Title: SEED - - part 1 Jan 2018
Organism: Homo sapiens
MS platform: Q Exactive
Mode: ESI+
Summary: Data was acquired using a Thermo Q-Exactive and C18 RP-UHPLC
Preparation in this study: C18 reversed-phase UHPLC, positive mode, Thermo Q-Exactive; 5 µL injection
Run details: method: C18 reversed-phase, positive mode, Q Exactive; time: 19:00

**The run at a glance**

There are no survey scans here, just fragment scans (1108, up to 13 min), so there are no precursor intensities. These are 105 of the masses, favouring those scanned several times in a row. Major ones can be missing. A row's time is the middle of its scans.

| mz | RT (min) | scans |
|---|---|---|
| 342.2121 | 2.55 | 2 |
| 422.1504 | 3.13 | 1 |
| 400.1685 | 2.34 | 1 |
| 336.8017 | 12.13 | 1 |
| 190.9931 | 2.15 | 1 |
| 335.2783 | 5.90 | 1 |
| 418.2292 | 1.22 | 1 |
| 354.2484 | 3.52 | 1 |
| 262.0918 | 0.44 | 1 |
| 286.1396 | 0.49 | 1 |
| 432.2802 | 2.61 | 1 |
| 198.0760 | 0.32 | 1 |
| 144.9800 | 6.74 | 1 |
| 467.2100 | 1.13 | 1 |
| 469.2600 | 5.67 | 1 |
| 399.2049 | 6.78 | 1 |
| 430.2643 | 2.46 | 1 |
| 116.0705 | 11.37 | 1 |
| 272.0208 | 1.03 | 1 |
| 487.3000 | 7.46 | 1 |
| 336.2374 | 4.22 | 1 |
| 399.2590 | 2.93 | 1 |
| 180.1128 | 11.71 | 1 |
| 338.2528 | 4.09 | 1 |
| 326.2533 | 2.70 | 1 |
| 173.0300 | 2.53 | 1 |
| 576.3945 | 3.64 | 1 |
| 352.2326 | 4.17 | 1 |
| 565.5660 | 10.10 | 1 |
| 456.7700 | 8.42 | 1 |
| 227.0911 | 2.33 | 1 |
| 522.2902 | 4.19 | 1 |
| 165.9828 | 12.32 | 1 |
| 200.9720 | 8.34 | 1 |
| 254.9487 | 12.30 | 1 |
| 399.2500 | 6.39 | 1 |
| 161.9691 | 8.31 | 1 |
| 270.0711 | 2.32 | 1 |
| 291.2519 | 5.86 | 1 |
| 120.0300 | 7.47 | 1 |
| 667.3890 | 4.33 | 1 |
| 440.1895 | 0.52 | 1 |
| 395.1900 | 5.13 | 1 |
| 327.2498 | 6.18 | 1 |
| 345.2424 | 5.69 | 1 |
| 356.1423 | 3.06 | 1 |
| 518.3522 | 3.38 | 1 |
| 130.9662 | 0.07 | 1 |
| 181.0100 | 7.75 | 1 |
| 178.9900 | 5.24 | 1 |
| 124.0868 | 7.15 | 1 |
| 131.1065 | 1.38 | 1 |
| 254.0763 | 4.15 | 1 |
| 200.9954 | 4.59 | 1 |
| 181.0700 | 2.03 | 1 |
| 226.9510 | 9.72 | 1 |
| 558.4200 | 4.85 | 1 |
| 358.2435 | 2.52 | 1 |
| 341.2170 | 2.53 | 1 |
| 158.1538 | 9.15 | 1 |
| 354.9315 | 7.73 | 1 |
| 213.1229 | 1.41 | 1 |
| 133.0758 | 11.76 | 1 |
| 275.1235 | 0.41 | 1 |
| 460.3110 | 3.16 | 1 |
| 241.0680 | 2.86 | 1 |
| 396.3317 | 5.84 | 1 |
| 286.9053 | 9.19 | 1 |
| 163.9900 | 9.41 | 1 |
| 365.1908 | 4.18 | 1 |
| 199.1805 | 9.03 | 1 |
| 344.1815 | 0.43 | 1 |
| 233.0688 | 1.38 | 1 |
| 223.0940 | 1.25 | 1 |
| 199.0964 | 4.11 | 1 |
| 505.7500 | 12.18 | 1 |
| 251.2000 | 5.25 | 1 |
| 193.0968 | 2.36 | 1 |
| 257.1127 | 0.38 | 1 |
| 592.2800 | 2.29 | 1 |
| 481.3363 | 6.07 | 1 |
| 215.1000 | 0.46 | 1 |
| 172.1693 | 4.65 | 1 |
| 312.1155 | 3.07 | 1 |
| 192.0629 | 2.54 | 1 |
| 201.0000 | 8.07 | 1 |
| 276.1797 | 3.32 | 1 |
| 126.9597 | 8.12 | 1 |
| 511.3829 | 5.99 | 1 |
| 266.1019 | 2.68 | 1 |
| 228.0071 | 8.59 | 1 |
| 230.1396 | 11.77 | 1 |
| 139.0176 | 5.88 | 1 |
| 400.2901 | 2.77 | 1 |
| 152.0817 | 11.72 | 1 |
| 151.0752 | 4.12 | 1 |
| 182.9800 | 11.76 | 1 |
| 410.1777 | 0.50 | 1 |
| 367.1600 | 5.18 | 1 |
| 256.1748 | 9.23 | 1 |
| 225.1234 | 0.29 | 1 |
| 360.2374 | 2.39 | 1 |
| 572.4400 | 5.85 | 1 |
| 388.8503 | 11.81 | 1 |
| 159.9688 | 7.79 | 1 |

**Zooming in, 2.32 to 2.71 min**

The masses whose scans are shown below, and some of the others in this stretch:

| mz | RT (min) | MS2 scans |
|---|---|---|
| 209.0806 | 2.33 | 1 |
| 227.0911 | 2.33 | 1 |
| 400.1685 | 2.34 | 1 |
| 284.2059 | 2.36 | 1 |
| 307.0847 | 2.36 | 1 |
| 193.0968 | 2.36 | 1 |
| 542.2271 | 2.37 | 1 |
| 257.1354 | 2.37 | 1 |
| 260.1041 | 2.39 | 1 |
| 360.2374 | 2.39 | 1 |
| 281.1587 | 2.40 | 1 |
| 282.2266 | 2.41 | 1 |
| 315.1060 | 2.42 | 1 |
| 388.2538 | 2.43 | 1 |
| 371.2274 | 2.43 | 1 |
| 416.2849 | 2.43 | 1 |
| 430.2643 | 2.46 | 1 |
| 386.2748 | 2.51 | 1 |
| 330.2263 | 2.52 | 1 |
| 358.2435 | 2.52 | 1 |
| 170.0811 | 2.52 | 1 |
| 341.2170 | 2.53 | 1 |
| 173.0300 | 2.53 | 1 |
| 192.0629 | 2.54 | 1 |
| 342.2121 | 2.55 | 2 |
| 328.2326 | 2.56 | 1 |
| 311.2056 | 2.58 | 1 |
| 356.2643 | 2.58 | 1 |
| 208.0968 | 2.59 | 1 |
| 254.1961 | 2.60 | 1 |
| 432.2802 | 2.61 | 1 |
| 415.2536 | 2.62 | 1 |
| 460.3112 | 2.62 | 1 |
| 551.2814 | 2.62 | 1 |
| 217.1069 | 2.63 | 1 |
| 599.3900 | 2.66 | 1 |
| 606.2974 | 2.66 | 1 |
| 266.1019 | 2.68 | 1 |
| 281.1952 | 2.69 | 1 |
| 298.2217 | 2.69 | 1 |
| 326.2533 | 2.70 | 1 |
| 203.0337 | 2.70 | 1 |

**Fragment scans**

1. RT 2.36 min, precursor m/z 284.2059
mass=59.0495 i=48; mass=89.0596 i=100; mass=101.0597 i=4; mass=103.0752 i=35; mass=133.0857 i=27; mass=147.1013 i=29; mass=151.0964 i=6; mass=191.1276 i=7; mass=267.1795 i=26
Ion C12H30NO6+, likely [M+NH4]+ of C12H26O6; structure open. Confidence 1.00. Likely class: Organooxygen compounds.
Possible structures for C12H26O6 [M+NH4]+ (probability):
0.05 CC(CO)OCC(C)OCCOCCOCCO (in silico)
0.05 CC(O)COC(C)COCCOCCOCCO (in silico)
0.03 COCCOCCOCCOCCOC(C)CO
0.87 other
Peak assignments:
m/z 267.1795 C12H27O6+ loss of NH3
m/z 191.1276 C9H19O4+
m/z 151.0964 C6H15O4+
m/z 147.1013 C7H15O3+
m/z 133.0857 C6H13O3+
m/z 103.0752 C5H11O2+
m/z 101.0597 C5H9O2+
m/z 89.0596 C4H9O2+
m/z 59.0495 C3H7O+

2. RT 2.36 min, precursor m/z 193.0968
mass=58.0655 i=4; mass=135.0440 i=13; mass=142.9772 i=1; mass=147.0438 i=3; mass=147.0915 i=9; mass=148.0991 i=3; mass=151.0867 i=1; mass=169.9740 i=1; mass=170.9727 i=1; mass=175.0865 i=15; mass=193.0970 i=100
The ion is C10H13N2O2+. Confidence 0.99.
Peak assignments:
m/z 193.0970 C10H13N2O2+ precursor
m/z 175.0865 C10H11N2O+ loss of H2O
m/z 151.0867 C8H11N2O+ loss of C2H2O
m/z 148.0991 C9H12N2+•
m/z 147.0915 C9H11N2+ loss of CH2O2
m/z 147.0438 C9H7O2+ loss of CH6N2
m/z 135.0440 C8H7O2+ loss of C2H6N2
m/z 58.0655 C3H8N+

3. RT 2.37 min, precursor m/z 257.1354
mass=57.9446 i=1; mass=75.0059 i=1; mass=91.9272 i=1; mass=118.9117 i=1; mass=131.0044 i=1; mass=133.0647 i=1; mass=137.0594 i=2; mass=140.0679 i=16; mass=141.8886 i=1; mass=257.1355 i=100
Tentative composition C11H22NaO5+. This ion alone may not settle the call.

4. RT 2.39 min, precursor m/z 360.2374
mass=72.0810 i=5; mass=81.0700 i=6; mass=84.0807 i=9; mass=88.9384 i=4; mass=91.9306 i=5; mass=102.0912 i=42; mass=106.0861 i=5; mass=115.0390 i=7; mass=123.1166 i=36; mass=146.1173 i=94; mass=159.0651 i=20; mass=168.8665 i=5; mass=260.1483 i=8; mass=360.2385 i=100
Ion C18H34NO6+, likely [M+H]+ of C18H33NO6; structure open. Confidence 0.98.
Possible structures for C18H33NO6 [M+H]+ (probability):
0.04 COC(=O)CCC(=O)OC1CC(C)(C)N(OCC(C)(C)O)C(C)(C)C1
0.03 CC(C)(O)CON1C(C)(C)CC(OC(=O)CCCC(=O)O)CC1(C)C
0.03 CC1(C)CC(O)CC(C)(C)N1CCOCCOC(=O)CCCC(=O)O (in silico)
0.90 other
Peak assignments:
m/z 360.2385 C18H34NO6+ precursor
m/z 260.1483 C12H22NO5+
m/z 159.0651 C7H11O4+
m/z 146.1173 C7H16NO2+
m/z 123.1166 C9H15+
m/z 115.0390 C5H7O3+
m/z 106.0861 C4H12NO2+
m/z 102.0912 C5H12NO+
m/z 84.0807 C5H10N+
m/z 81.0700 C6H9+
m/z 72.0810 C4H10N+

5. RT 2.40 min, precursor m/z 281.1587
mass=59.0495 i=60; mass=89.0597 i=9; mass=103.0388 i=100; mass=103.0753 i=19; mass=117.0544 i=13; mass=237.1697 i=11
Ion C12H25O7+, likely [M+H]+ of C12H24O7; structure open. Confidence 0.98.
Possible structures for C12H24O7 [M+H]+ (probability):
0.21 COCCOCCOCCOCCOCC(=O)OC
0.06 COCCOCCOCCOCC(=O)OCCOC (in silico)
0.73 other
Peak assignments:
m/z 237.1697 C11H25O5+ loss of CO2
m/z 117.0544 C5H9O3+
m/z 103.0753 C5H11O2+
m/z 103.0388 C4H7O3+
m/z 89.0597 C4H9O2+
m/z 59.0495 C3H7O+

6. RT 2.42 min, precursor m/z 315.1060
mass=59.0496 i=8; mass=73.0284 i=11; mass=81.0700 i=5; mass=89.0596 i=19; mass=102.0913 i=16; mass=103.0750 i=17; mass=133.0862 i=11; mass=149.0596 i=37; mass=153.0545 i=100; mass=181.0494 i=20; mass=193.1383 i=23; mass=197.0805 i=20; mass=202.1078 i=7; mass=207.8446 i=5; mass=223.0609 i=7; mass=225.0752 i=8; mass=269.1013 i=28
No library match. No formula scored well. Precursor loses CH2O2 to 269.1013, C6H10O5 to 153.0545. Fragments with one fitting formula: 133.0862 C6H13O3+, 89.0596 C4H9O2+, 81.0700 C6H9+, 73.0284 C3H5O2+, 59.0496 C3H7O+.

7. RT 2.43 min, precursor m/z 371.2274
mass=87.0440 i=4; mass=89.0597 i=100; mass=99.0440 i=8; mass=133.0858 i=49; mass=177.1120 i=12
C16H34O9, seen as [M+H]+; assigned to Octaethylene glycol, OCCOCCOCCOCCOCCOCCOCCOCCO. Confidence 0.92. Likely class: Organooxygen compounds.
Possible structures for C16H34O9 [M+H]+ (probability):
0.92 Octaethylene glycol, OCCOCCOCCOCCOCCOCCOCCOCCO
0.08 other
Peak assignments:
m/z 177.1120 C8H17O4+ from *CCOCCOCCOCCO
m/z 133.0858 C6H13O3+ from *CCOCCOCCO
m/z 99.0440 C5H7O2+
m/z 89.0597 C4H9O2+ from *CCOCCO
m/z 87.0440 C4H7O2+

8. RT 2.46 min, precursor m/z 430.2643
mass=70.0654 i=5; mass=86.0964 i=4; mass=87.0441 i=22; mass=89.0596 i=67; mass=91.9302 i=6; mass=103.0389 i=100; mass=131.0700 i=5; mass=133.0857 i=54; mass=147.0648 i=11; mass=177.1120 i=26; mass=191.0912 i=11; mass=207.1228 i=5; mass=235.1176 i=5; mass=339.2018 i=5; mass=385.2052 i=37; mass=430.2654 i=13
Ion C18H40NO10+, likely [M+NH4]+ of C18H36O10; structure open. Confidence 0.93.
Possible structures for C18H36O10 [M+NH4]+ (probability):
0.35 CCOC(=O)COCCOCCOCCOCCOCCOCCOCCO
0.13 COC(=O)CCOCCOCCOCCOCCOCCOCCOCCO
0.52 other
Peak assignments:
m/z 430.2654 C18H40NO10+ precursor
m/z 385.2052 C16H33O10+ loss of C2H7N
m/z 339.2018 C15H31O8+ loss of C3H9NO2
m/z 235.1176 C10H19O6+
m/z 207.1228 C9H19O5+
m/z 191.0912 C8H15O5+
m/z 177.1120 C8H17O4+
m/z 147.0648 C6H11O4+
m/z 133.0857 C6H13O3+
m/z 131.0700 C6H11O3+
m/z 103.0389 C4H7O3+
m/z 89.0596 C4H9O2+
m/z 87.0441 C4H7O2+

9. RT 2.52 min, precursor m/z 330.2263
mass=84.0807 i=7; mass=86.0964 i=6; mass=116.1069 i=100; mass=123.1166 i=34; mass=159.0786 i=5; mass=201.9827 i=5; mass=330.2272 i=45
Ion C17H32NO5+, likely [M+H]+ of C17H31NO5; structure open. Confidence 0.94.
Possible structures for C17H31NO5 [M+H]+ (probability):
0.09 COCCN1C(C)(C)CC(OC(=O)CCCC(=O)O)CC1(C)C (in silico)
0.06 COCCN1C(C)(C)CC(OC(=O)CCC(=O)OC)CC1(C)C (in silico)
0.85 other
Peak assignments:
m/z 330.2272 C17H32NO5+ precursor
m/z 123.1166 C9H15+
m/z 116.1069 C6H14NO+
m/z 86.0964 C5H12N+
m/z 84.0807 C5H10N+

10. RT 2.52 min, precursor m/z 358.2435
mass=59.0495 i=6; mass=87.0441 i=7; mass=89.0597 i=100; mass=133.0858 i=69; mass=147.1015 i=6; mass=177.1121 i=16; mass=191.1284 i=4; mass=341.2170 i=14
Ion C15H36NO8+, likely [M+NH4]+ of C15H32O8; structure open. Confidence 1.00. Likely class: Organooxygen compounds.
Peak assignments:
m/z 341.2170 C15H33O8+ loss of NH3
m/z 191.1284 C9H19O4+
m/z 177.1121 C8H17O4+
m/z 147.1015 C7H15O3+
m/z 133.0858 C6H13O3+
m/z 89.0597 C4H9O2+
m/z 87.0441 C4H7O2+
m/z 59.0495 C3H7O+

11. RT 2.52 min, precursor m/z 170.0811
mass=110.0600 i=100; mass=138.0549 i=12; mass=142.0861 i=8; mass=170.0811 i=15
The ion is C8H12NO3+. Confidence 1.00.
Peak assignments:
m/z 170.0811 C8H12NO3+ precursor
m/z 142.0861 C7H12NO2+ loss of CO
m/z 138.0549 C7H8NO2+ loss of CH4O
m/z 110.0600 C6H8NO+ loss of C2H4O2

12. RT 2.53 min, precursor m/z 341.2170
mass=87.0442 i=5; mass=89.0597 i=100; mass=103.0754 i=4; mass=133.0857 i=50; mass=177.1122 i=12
Comes out with scan 10, and the two masses fit one molecule, C15H32O8, as [M+NH4]+ there and [M+H]+ here. That would make the ion C15H33O8+.
Possible structures for C15H32O8 [M+H]+ (probability):
0.26 CC(O)COCCOCCOCCOCCOCCOCCO
0.21 COCCOCCOCCOCCOCCOCCOCCO
0.10 OCCCOCCOCCOCCOCCOCCOCCO
0.08 CC(CO)OCCOCCOCCOCCOCCOCCO (in silico)
0.35 other
Peak assignments:
m/z 177.1122 C8H17O4+
m/z 133.0857 C6H13O3+
m/z 103.0754 C5H11O2+
m/z 89.0597 C4H9O2+
m/z 87.0442 C4H7O2+

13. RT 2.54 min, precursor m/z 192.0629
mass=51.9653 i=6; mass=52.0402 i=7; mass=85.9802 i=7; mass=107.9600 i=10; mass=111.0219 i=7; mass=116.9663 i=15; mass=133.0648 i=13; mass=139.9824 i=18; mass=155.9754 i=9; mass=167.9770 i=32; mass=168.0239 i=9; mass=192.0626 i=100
The ion is C8H11NNaO3+. This ion alone may not settle the call.

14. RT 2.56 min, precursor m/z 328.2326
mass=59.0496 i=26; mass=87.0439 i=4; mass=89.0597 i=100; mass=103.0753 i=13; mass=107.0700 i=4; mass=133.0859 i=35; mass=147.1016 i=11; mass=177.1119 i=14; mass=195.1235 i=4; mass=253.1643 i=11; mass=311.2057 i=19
Ion C14H34NO7+, likely [M+NH4]+ of C14H30O7; structure open. Confidence 0.98.
Possible structures for C14H30O7 [M+NH4]+ (probability):
0.10 OCCCOCCOCCOCCOCCOCCCO
0.05 OCCCOCCCOCCOCCOCCOCCO (in silico)
0.04 CC(O)COC(C)COCCOCCOCCOCCO (in silico)
0.81 other
Peak assignments:
m/z 311.2057 C14H31O7+ loss of NH3
m/z 253.1643 C11H25O6+ loss of C3H9NO
m/z 195.1235 C8H19O5+
m/z 177.1119 C8H17O4+
m/z 147.1016 C7H15O3+
m/z 133.0859 C6H13O3+
m/z 107.0700 C4H11O3+
m/z 103.0753 C5H11O2+
m/z 89.0597 C4H9O2+
m/z 87.0439 C4H7O2+
m/z 59.0496 C3H7O+

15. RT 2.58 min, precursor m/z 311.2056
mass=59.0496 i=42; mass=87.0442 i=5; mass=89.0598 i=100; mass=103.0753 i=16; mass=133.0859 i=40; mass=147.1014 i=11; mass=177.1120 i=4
Appears at about the same time as scan 14, and the two masses fit one molecule, C14H30O7, as [M+NH4]+ there and [M+H]+ here. That would make the ion C14H31O7+.
Possible structures for C14H30O7 [M+H]+ (probability):
0.08 CC(O)COC(C)COCCOCCOCCOCCO (in silico)
0.07 CC(CO)OCC(C)OCCOCCOCCOCCO (in silico)
0.03 CC(O)COCCOCCOCCOCCOCC(C)O (in silico)
0.82 other
Peak assignments:
m/z 177.1120 C8H17O4+
m/z 147.1014 C7H15O3+
m/z 133.0859 C6H13O3+
m/z 103.0753 C5H11O2+
m/z 89.0598 C4H9O2+
m/z 87.0442 C4H7O2+
m/z 59.0496 C3H7O+

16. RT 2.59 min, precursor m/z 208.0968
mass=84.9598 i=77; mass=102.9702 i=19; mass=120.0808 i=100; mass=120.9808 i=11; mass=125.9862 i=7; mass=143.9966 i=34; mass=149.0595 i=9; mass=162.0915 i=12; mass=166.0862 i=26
C11H13NO3, seen as [M+H]+; assigned to N-acetylphenylalanine, CC(=O)NC(Cc1ccccc1)C(=O)O. Some main peaks are unassigned, so the spectrum may be mixed.

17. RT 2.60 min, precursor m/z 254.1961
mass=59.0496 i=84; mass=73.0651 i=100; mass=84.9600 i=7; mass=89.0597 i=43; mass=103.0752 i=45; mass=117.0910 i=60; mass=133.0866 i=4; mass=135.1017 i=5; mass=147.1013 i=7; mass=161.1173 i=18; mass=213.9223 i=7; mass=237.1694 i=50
Ion C11H28NO5+, likely [M+NH4]+ of C11H24O5; structure open. Confidence 0.98.
Peak assignments:
m/z 237.1694 C11H25O5+ loss of NH3
m/z 161.1173 C8H17O3+
m/z 135.1017 C6H15O3+
m/z 133.0866 C6H13O3+
m/z 117.0910 C6H13O2+
m/z 103.0752 C5H11O2+
m/z 89.0597 C4H9O2+
m/z 73.0651 C4H9O+
m/z 59.0496 C3H7O+

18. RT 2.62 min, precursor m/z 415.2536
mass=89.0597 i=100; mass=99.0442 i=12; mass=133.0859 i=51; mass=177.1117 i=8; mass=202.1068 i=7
C18H38O10, seen as [M+H]+; assigned to Nonaethylene glycol, OCCOCCOCCOCCOCCOCCOCCOCCOCCO. Confidence 0.90. Likely class: Organooxygen compounds.
Possible structures for C18H38O10 [M+H]+ (probability):
0.90 Nonaethylene glycol, OCCOCCOCCOCCOCCOCCOCCOCCOCCO
0.10 other
Peak assignments:
m/z 177.1117 C8H17O4+ from *CCOCCOCCOCCO
m/z 133.0859 C6H13O3+ from *CCOCCOCCO
m/z 99.0442 C5H7O2+
m/z 89.0597 C4H9O2+ from *CCOCCO

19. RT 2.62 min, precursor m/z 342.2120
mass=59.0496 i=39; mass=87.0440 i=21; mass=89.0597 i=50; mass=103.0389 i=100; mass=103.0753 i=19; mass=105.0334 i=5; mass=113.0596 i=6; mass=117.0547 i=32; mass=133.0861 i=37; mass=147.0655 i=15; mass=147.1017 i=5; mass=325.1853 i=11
Ion C14H32NO8+, likely [M+NH4]+ of C14H28O8; structure open. Confidence 0.99.
Possible structures for C14H28O8 [M+NH4]+ (probability):
0.48 COCCOCCOCCOCCOCCOCC(=O)OC
0.04 COCCOCCOCCOCCOCCOCCC(=O)O
0.48 other
Peak assignments:
m/z 325.1853 C14H29O8+ loss of NH3
m/z 147.1017 C7H15O3+
m/z 147.0655 C6H11O4+
m/z 133.0861 C6H13O3+
m/z 117.0547 C5H9O3+
m/z 113.0596 C6H9O2+
m/z 105.0334 C7H5O+
m/z 103.0753 C5H11O2+
m/z 103.0389 C4H7O3+
m/z 89.0597 C4H9O2+
m/z 87.0440 C4H7O2+
m/z 59.0496 C3H7O+

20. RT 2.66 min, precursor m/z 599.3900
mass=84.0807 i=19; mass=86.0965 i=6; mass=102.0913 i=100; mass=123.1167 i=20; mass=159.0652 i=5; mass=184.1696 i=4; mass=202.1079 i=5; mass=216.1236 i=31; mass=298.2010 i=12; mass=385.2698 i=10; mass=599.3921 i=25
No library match. Formula candidates: C31H55N2O9+, score 0.29. Fragments with one fitting formula: 123.1167 C9H15+, 102.0913 C5H12NO+, 86.0965 C5H12N+, 84.0807 C5H10N+.

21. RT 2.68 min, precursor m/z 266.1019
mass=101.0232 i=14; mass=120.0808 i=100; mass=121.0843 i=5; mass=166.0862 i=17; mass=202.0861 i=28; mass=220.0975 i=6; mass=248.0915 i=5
Likely N-succinyl-phenylalanine, O=C(O)CCC(=O)NC(Cc1ccccc1)C(=O)O (C13H15NO5, [M+H]+). Confidence 0.74.
Possible structures for C13H15NO5 [M+H]+ (probability):
0.74 N-succinyl-phenylalanine, O=C(O)CCC(=O)NC(Cc1ccccc1)C(=O)O
0.26 other
Peak assignments:
m/z 248.0915 C13H14NO4+ loss of H2O
m/z 220.0975 C12H14NO3+ loss of CH2O2
m/z 202.0861 C12H12NO2+ loss of CH2O2 + H2O
m/z 166.0862 C9H12NO2+ from *NC(Cc1ccccc1)C(=O)O
m/z 120.0808 C8H10N+ phenylalanine immonium
m/z 101.0232 C4H5O3+ from *C(=O)CCC(=O)O

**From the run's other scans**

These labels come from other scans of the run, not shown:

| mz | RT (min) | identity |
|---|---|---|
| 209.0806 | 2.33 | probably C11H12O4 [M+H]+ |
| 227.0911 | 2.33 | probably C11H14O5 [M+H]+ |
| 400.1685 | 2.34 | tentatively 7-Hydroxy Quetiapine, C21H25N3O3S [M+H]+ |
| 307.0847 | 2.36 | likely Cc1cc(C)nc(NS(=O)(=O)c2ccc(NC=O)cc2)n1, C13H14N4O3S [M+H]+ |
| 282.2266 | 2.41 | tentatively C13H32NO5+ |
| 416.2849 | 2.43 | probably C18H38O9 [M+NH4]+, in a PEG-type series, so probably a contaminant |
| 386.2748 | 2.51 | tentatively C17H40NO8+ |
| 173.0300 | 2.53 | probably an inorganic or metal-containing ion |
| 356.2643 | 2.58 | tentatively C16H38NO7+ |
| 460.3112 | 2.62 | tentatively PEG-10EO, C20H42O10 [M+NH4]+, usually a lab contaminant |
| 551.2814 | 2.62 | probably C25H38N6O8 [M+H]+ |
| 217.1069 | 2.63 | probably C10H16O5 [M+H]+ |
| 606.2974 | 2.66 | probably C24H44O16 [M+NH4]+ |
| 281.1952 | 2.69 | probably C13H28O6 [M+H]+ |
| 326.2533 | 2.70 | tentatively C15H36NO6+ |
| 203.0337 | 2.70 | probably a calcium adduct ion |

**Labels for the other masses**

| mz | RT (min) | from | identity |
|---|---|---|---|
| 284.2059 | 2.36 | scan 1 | probably C12H26O6 [M+NH4]+, in a PEG-type series, so probably a contaminant |
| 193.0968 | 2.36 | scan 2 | C10H13N2O2+ |
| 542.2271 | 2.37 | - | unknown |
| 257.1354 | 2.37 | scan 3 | tentatively C11H22NaO5+ |
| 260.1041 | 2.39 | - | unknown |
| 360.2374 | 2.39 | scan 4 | probably C18H33NO6 [M+H]+ |
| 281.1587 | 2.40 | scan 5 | probably C12H24O7 [M+H]+ |
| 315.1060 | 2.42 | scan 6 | unknown |
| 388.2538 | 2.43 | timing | probably [M+NH4]+ of the molecule that gives 371.2274 (Octaethylene glycol), usually a lab contaminant |
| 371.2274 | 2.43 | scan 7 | Octaethylene glycol, C16H34O9 [M+H]+, usually a lab contaminant |
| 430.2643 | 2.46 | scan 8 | probably C18H36O10 [M+NH4]+ |
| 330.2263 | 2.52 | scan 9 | probably C17H31NO5 [M+H]+ |
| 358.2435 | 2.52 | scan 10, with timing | probably [M+NH4]+ of the molecule that gives 341.2170 (C15H32O8) |
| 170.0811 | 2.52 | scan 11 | C8H12NO3+ |
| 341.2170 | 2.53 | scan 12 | probably C15H32O8 [M+H]+ |
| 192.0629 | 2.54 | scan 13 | probably C8H11NNaO3+ |
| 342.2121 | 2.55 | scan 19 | probably C14H28O8 [M+NH4]+ |
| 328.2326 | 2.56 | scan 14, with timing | probably [M+NH4]+ of the molecule that gives 311.2056 (C14H30O7) |
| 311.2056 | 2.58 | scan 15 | probably C14H30O7 [M+H]+ |
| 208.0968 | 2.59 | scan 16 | likely N-acetylphenylalanine, C11H13NO3 [M+H]+ (the spectrum may be mixed) |
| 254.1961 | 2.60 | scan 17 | probably C11H24O5 [M+NH4]+ |
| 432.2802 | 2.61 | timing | probably [M+NH4]+ of the molecule that gives 415.2536 (Nonaethylene glycol), usually a lab contaminant |
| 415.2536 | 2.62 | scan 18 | Nonaethylene glycol, C18H38O10 [M+H]+, usually a lab contaminant |
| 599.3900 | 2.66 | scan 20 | unknown |
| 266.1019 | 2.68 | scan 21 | likely N-succinyl-phenylalanine, C13H15NO5 [M+H]+ |
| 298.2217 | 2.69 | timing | probably [M+NH4]+ of the molecule that gives 281.1952 (C13H28O6) |

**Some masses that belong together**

- At 2.43 min, 2 masses probably come from one molecule, Octaethylene glycol (C16H34O9), usually a lab contaminant: 371.2274 [M+H]+ and 388.2538 [M+NH4]+.
- At 2.53 min, 2 masses probably come from one molecule, C15H32O8: 341.2170 [M+H]+ and 358.2435 [M+NH4]+.
- At 2.58 min, 2 masses probably come from one molecule, C14H30O7: 311.2056 [M+H]+ and 328.2326 [M+NH4]+.
- At 2.62 min, 2 masses probably come from one molecule, Nonaethylene glycol (C18H38O10), usually a lab contaminant: 415.2536 [M+H]+ and 432.2802 [M+NH4]+.
- At 2.69 min, 2 masses probably come from one molecule, C13H28O6: 281.1952 [M+H]+ and 298.2217 [M+NH4]+.